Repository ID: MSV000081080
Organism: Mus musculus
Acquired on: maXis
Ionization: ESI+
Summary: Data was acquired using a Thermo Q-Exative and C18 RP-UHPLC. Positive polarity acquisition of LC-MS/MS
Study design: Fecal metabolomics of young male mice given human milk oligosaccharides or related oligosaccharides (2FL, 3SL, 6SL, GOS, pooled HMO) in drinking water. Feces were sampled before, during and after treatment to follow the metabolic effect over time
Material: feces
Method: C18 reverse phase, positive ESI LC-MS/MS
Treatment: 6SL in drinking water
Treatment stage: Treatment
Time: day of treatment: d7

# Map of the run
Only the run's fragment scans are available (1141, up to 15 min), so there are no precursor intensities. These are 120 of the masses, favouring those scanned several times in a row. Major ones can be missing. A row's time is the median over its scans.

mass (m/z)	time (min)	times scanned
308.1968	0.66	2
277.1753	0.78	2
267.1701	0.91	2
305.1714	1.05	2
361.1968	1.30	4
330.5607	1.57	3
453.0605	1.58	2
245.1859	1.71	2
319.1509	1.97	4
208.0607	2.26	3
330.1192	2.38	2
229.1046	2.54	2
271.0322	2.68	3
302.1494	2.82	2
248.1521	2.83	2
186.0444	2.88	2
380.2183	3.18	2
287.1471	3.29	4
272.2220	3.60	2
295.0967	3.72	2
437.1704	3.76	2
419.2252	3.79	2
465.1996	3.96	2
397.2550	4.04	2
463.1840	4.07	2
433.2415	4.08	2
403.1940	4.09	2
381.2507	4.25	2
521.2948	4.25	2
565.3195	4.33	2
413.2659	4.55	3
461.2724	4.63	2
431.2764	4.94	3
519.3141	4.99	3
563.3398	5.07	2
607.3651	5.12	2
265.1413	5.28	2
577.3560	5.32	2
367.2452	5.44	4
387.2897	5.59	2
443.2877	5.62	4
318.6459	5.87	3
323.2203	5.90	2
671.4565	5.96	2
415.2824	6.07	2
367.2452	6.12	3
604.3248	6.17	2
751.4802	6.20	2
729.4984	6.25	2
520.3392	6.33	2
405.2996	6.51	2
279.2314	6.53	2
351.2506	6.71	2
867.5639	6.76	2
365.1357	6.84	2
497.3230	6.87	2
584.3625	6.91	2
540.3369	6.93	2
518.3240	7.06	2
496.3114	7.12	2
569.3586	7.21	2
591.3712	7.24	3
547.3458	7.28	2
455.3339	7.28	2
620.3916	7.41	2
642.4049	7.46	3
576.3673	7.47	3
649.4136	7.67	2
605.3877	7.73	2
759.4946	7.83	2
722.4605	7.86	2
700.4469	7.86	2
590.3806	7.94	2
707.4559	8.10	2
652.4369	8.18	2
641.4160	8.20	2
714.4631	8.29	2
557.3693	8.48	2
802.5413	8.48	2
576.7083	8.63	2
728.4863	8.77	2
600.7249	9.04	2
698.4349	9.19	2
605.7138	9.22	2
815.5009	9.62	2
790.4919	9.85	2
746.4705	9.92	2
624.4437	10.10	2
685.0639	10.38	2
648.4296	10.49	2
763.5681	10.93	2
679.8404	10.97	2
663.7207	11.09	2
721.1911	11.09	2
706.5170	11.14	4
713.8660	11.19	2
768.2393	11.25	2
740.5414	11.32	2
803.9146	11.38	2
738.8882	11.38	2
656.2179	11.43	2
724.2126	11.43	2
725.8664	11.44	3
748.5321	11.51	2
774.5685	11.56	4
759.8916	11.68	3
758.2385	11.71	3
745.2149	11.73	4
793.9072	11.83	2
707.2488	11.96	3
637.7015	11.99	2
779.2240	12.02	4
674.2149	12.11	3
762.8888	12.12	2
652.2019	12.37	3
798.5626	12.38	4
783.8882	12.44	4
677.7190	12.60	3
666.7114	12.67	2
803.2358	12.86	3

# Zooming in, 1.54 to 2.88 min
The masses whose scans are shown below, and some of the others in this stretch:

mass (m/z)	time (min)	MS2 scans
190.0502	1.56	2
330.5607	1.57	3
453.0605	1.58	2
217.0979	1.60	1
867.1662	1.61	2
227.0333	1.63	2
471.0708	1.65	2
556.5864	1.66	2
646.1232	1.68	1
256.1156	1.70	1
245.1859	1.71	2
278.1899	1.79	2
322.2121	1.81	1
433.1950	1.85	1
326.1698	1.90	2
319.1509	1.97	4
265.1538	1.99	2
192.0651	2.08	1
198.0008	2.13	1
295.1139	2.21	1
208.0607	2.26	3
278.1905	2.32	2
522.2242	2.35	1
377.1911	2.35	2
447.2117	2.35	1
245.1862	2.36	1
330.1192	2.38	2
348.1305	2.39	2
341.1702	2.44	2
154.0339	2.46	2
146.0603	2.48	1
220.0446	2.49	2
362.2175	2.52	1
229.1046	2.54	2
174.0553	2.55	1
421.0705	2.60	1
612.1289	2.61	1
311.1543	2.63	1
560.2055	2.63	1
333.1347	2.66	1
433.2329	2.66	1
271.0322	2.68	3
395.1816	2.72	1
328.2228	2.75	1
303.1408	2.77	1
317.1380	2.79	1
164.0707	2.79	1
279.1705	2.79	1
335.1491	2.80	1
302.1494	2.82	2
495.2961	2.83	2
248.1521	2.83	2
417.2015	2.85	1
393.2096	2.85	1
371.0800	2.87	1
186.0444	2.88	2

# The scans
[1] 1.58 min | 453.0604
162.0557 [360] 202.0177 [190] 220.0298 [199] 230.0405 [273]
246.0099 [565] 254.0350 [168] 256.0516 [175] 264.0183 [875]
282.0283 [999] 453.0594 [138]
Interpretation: Ranked ion formulas (unconfirmed): C18H17N2O10S+ 0.15.

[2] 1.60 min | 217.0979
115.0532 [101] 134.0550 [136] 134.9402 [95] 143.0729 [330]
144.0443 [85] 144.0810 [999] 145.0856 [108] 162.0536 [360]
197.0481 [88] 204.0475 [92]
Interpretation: Likely formula C12H12N2O2 ([M+H]+, ion C12H13N2O2+).
Assigned peaks:
  115.0532 = C9H7+
  143.0729 = C10H9N+•
  144.0443 = C9H6NO+ (C3H7NO lost)
  144.0810 = C10H10N+ (C2H3NO2 lost)
  162.0536 = C9H8NO2+ (C3H5N lost)

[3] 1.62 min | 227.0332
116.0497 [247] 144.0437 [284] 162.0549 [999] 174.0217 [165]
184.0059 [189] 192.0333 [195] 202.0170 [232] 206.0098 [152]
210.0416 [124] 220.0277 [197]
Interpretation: No annotation.

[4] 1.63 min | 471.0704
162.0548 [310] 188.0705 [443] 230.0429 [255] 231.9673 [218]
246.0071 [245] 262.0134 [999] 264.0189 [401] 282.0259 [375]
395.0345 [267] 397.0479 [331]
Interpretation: Ranked ion formulas (unconfirmed): C18H19N2O11S+ 0.55. Top candidate: [M+H]+ of C18H18N2O11S. If C18H19N2O11S+: fragment formulas: 397.0479 C15H13N2O11+, 395.0345 C15H11N2O11+, 230.0429 C12H8NO4+, 188.0705 C11H10NO2+, 162.0548 C9H8NO2+.

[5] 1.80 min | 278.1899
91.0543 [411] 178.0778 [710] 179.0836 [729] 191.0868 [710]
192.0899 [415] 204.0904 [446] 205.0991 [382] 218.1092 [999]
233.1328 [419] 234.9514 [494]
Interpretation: Ion formula C20H24N+; adduct and structure open. Much of the strong signal is not assigned to this ion.

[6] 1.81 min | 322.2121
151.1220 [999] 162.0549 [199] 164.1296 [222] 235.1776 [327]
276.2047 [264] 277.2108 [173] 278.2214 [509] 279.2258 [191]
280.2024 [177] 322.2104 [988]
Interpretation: Best ion formula, uncertain: C17H28N3O3+.

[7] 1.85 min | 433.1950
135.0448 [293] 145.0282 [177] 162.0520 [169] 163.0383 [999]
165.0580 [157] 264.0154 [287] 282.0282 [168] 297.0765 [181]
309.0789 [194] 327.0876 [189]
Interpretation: Best ion formula, uncertain: C22H29N2O7+. A better scan would help confirm this.

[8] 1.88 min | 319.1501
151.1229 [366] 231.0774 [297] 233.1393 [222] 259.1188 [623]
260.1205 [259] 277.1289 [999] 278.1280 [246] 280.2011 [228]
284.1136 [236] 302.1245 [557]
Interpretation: Best ion formula, uncertain: C14H19N6O3+. A better scan would help confirm this.
Assigned peaks:
  151.1229 = C9H15N2+
  231.0774 = C12H11N2O3+ (C2H8N4 lost)
  233.1393 = C12H17N4O+ (C2H2N2O2 lost)
  259.1188 = C13H15N4O2+ (CH4N2O lost)
  277.1289 = C13H17N4O3+ (CH2N2 lost)
  284.1136 = C14H14N5O2+ (H2O + NH3 lost)
  302.1245 = C14H16N5O3+ (NH3 lost)

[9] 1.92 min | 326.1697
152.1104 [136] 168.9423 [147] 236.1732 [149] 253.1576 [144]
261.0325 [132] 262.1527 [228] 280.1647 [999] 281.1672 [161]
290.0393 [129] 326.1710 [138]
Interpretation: Neutral losses: CH2O2 to 280.1647, CH2O2 + H2O to 262.1527.

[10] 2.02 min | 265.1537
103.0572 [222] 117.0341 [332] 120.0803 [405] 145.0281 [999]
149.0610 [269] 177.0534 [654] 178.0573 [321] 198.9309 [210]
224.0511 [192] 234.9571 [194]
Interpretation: Likely formula C14H20N2O3 ([M+H]+, ion C14H21N2O3+).

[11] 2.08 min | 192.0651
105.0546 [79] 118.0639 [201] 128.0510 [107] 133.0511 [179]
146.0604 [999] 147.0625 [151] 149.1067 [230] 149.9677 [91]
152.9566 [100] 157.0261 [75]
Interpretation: Likely formula C10H9NO3 ([M+H]+, ion C10H10NO3+).
Assigned peaks:
  118.0639 = C8H8N+ (C2H2O3 lost)
  133.0511 = C8H7NO+•
  146.0604 = C9H8NO+ (CH2O2 lost)

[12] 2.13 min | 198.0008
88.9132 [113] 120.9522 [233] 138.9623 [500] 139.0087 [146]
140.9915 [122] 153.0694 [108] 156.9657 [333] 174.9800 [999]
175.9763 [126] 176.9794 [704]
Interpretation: Reads as inorganic or metal-containing ion. A better scan would help confirm this.

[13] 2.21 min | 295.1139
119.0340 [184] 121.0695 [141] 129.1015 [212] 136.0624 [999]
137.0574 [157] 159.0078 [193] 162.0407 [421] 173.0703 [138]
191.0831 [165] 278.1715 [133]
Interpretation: Best ion formula, uncertain: C11H15N6O4+.
Assigned peaks:
  136.0624 = C5H6N5+
  162.0407 = C6H4N5O+

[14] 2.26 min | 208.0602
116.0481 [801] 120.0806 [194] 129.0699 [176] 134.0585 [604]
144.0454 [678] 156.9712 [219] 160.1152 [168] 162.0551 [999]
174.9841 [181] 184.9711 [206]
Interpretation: Likely formula C10H9NO4 ([M+H]+, ion C10H10NO4+). Much of the strong signal is not assigned to this ion.

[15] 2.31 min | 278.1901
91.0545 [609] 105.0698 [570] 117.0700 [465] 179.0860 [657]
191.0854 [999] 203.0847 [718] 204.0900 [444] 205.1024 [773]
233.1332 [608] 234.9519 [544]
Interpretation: Ion formula C20H24N+; adduct and structure open. Much of the strong signal is not assigned to this ion.

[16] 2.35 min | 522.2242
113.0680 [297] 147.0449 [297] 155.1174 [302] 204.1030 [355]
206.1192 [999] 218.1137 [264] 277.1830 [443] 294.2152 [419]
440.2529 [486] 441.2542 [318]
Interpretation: Not annotated.

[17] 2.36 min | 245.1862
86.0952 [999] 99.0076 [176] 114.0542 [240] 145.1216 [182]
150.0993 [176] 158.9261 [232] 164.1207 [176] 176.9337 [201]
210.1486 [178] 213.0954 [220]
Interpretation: Best ion formula, uncertain: C12H25N2O3+. A better scan would help confirm this. Much of the strong signal is not assigned to this ion.

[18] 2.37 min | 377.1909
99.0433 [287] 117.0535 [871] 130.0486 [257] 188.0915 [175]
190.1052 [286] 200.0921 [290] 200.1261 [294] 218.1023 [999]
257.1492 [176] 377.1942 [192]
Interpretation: By mass alone: 117.0535 C5H9O3+.

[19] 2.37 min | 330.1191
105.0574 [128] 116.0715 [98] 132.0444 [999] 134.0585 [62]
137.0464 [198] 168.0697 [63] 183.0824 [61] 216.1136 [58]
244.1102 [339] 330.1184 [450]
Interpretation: Best ion formula, uncertain: C15H16N5O4+. A better scan would help confirm this.
Assigned peaks:
  105.0574 = C7H7N+•
  116.0715 = C5H10NO2+
  132.0444 = C8H6NO+
  137.0464 = C5H5N4O+
  216.1136 = C12H14N3O+
  330.1184 = precursor

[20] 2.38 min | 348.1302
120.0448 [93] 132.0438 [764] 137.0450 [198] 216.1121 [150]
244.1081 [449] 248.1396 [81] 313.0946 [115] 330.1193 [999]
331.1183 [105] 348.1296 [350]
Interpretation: Neutral losses: H2O to 330.1193, H2O + NH3 to 313.0946.

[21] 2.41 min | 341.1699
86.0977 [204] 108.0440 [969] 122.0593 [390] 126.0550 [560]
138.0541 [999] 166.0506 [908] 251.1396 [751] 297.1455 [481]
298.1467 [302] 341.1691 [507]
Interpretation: Ranked ion formulas (unconfirmed): C16H25N2O6+ 0.30.

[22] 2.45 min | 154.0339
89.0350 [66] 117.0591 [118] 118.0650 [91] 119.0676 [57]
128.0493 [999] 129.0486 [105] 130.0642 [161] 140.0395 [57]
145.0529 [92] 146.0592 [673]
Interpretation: Unassigned.

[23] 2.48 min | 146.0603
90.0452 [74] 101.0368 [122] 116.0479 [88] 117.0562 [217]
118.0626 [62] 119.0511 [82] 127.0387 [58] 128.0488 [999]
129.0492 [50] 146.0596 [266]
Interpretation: Ion formula C9H8NO+; adduct and structure open. A better scan would help confirm this.
Assigned peaks:
  117.0562 = C8H7N+•
  128.0488 = C9H6N+ (H2O lost)
  146.0596 = precursor

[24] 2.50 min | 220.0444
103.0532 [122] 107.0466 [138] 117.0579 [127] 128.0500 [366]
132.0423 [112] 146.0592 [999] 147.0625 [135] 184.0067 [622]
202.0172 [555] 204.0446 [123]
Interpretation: By mass alone: 128.0500 C9H6N+.

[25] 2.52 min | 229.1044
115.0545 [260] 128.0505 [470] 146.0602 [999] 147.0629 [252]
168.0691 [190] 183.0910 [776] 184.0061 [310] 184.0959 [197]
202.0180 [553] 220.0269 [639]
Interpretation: By mass alone: 115.0545 C9H7+.

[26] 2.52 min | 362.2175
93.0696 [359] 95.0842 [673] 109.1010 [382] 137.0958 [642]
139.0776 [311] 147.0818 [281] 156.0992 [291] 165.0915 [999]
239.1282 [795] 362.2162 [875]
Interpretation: Likely the lipid CAR 10:1;O3 (C17H31NO7, [M+H]+). A better scan would help confirm this.
Assigned peaks:
  93.0696 = C7H9+
  95.0842 = C7H11+
  109.1010 = C8H13+
  137.0958 = C9H13O+
  165.0915 = C10H13O2+
  362.2162 = precursor

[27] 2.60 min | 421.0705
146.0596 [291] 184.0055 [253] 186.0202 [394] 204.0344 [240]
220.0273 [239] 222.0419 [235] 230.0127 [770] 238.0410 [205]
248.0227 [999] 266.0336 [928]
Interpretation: Ranked ion formulas (unconfirmed): C18H17N2O8S+ 0.14.

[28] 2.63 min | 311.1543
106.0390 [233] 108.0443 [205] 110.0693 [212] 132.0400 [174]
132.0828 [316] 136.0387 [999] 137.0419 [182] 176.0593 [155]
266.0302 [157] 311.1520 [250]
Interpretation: No confident match or formula.

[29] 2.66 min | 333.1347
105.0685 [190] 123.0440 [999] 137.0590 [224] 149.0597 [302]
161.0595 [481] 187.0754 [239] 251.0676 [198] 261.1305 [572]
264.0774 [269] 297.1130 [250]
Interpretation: Best ion formula, uncertain: C18H21O6+.
Assigned peaks:
  123.0440 = C7H7O2+
  137.0590 = C8H9O2+
  149.0597 = C9H9O2+
  161.0595 = C10H9O2+
  187.0754 = C12H11O2+
  264.0774 = C17H12O3+•
  297.1130 = C18H17O4+ (2 H2O lost)

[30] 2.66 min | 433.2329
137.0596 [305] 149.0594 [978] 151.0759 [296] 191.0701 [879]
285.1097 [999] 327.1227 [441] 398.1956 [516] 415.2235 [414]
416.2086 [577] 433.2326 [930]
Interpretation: Best ion formula, uncertain: C23H33N2O6+.
Assigned peaks:
  137.0596 = C8H9O2+
  149.0594 = C9H9O2+
  151.0759 = C9H11O2+
  191.0701 = C11H11O3+
  398.1956 = C23H28NO5+ (H2O + NH3 lost)
  415.2235 = C23H31N2O5+ (H2O lost)
  416.2086 = C23H30NO6+ (NH3 lost)
  433.2326 = precursor

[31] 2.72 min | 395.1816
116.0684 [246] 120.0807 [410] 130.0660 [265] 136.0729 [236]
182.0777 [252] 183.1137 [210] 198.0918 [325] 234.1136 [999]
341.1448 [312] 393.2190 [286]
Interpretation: By mass alone: 130.0660 C9H8N+, 120.0807 C8H10N+. Often a marker: 130.0660 (indole methylene), 120.0807 (phenylalanine immonium); isomers are possible.

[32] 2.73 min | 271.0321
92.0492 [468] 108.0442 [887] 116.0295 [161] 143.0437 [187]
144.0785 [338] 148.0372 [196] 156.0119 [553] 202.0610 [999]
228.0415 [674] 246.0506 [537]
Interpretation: Ion formula C9H11N4O2S2+; adduct and structure open. Much of the strong signal is not assigned to this ion.

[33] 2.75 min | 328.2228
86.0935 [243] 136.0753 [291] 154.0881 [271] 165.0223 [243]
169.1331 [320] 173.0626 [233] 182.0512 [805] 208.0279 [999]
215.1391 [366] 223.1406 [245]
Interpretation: Ion formula C16H30N3O4+; adduct and structure open. A better scan would help confirm this. Much of the strong signal is not assigned to this ion.

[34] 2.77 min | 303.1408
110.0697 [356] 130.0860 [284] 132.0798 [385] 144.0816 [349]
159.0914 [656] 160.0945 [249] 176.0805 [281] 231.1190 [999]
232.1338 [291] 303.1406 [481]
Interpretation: No confident match or formula.

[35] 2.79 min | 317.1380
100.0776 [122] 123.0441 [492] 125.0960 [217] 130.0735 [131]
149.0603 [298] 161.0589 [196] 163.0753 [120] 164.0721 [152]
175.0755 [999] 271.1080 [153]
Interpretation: Likely formula C18H20O5 ([M+H]+, ion C18H21O5+).
Chance of each structure for C18H20O5 [M+H]+:
  (2-methoxyphenyl) 4-(2-methoxyphenoxy)butanoate, COc1ccccc1OCCCC(=O)Oc1ccccc1OC, p=0.15
  C=C(C)C1Oc2cc(O)c(C(C)=O)cc2C1OC(=O)C(C)=CC, p=0.13
  other, p=0.72
Assigned peaks:
  123.0441 = C7H7O2+
  125.0960 = C8H13O+
  149.0603 = C9H9O2+
  161.0589 = C10H9O2+
  163.0753 = C10H11O2+
  175.0755 = C11H11O2+

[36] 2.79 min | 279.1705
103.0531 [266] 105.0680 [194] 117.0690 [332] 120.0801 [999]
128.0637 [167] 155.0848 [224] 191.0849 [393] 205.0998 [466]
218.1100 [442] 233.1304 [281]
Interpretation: Tentatively Phenylalanylisoleucine, CCC(C)C(NC(=O)C(N)Cc1ccccc1)C(=O)O or a related isomer (C15H22N2O3, [M+H]+).

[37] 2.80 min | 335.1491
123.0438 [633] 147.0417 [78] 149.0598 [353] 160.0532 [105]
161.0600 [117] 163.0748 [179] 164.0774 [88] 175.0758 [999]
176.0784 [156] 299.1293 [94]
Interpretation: Likely formula C18H22O6 ([M+H]+, ion C18H23O6+).
Assigned peaks:
  123.0438 = C7H7O2+
  149.0598 = C9H9O2+
  161.0600 = C10H9O2+
  163.0748 = C10H11O2+
  175.0758 = C11H11O2+
  299.1293 = C18H19O4+ (2 H2O lost)

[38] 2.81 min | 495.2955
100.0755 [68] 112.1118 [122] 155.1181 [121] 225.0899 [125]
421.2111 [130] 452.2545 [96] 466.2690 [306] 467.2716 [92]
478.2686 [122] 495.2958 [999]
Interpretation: Likely formula C28H38N4O4 ([M+H]+, ion C28H39N4O4+). Class: Macrolactams.
Chance of each structure for C28H38N4O4 [M+H]+:
  O=C1CC2NCCCNCCCCN(CCCN1)C(=O)CCc1ccc(O)c(c1)Oc1ccc2cc1 (in silico), p=0.17
  other, p=0.83
Assigned peaks:
  100.0755 = C5H10NO+
  112.1118 = C7H14N+
  155.1181 = C8H15N2O+
  225.0899 = C15H13O2+
  421.2111 = C25H29N2O4+ (C3H10N2 lost)
  452.2545 = C26H34N3O4+ (C2H5N lost)
  466.2690 = C27H36N3O4+ (CH3N lost)
  478.2686 = C28H36N3O4+ (NH3 lost)
  495.2958 = precursor

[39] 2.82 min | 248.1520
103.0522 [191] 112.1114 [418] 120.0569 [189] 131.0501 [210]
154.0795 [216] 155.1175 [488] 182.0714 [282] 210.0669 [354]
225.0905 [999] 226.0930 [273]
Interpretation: By mass alone: 112.1114 C7H14N+.

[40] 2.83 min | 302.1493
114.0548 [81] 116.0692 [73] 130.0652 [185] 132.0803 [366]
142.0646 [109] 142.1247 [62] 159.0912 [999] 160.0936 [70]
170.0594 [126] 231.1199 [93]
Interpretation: Likely trp-pro, NC(Cc1c[nH]c2ccccc12)C(=O)N1CCCC1C(=O)O or a close isomer (C16H19N3O3, [M+H]+).
Assigned peaks:
  114.0548 = C5H8NO2+
  130.0652 = C9H8N+
  132.0803 = C9H10N+
  142.0646 = C10H8N+
  159.0912 = C10H11N2+
  170.0594 = C11H8NO+

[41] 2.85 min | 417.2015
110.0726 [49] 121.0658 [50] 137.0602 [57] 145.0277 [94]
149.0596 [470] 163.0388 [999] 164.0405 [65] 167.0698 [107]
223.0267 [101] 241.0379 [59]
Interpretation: Best ion formula, uncertain: C22H29N2O6+. A better scan would help confirm this.
Assigned peaks:
  121.0658 = C8H9O+
  137.0602 = C8H9O2+
  145.0277 = C9H5O2+
  149.0596 = C9H9O2+
  163.0388 = C9H7O3+
  167.0698 = C9H11O3+

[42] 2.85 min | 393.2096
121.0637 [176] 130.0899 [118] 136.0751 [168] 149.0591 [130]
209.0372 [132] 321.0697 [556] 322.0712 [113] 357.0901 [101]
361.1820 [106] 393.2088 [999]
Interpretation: Neutral losses: CH4O to 361.1820.

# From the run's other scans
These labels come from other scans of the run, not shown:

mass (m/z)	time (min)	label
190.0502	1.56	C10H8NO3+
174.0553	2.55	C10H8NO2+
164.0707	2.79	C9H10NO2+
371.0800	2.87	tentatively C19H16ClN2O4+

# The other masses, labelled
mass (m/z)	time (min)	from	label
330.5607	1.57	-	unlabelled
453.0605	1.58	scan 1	unlabelled
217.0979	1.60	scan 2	probably C12H12N2O2 [M+H]+
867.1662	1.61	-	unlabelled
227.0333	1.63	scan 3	unlabelled
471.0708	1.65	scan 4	unlabelled
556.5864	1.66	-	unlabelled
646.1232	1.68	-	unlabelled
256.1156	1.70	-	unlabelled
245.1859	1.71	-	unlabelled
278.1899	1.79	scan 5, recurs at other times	probably C20H24N+ (the spectrum may be mixed) (perhaps background, or a peak's tail)
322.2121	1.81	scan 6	tentatively C17H28N3O3+
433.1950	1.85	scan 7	tentatively C22H29N2O7+
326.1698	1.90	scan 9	unlabelled
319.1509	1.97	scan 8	tentatively C14H19N6O3+
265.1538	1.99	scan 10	probably C14H20N2O3 [M+H]+
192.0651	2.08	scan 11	probably C10H9NO3 [M+H]+
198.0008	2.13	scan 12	probably an inorganic or metal-containing ion
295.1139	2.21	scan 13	tentatively C11H15N6O4+
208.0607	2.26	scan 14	probably C10H9NO4 [M+H]+ (the spectrum may be mixed)
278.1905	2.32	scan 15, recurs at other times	probably C20H24N+ (the spectrum may be mixed) (perhaps background, or a peak's tail)
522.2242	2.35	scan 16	unlabelled
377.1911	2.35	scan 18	unlabelled
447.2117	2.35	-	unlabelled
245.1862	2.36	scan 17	tentatively C12H25N2O3+ (the spectrum may be mixed)
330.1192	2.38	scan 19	tentatively C15H16N5O4+
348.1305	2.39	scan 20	unlabelled
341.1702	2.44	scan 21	unlabelled
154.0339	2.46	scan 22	unlabelled
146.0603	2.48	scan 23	probably C9H8NO+
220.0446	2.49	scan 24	unlabelled
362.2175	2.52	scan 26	likely CAR 10:1;O3, C17H31NO7 [M+H]+
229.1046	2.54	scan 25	unlabelled
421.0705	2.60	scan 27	unlabelled
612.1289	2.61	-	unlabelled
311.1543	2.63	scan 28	unlabelled
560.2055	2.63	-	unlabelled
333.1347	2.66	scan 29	tentatively C18H21O6+
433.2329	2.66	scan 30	tentatively C23H33N2O6+
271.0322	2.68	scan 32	probably C9H11N4O2S2+ (the spectrum may be mixed)
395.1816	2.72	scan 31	unlabelled
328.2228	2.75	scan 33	probably C16H30N3O4+ (the spectrum may be mixed)
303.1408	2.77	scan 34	unlabelled
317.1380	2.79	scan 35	probably C18H20O5 [M+H]+
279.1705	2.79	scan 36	tentatively Phenylalanylisoleucine or an isomer, C15H22N2O3 [M+H]+
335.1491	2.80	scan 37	probably C18H22O6 [M+H]+
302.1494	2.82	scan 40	likely trp-pro or an isomer, C16H19N3O3 [M+H]+
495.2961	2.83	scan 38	probably C28H38N4O4 [M+H]+
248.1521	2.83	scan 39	unlabelled
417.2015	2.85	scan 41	tentatively C22H29N2O6+
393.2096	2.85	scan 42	unlabelled
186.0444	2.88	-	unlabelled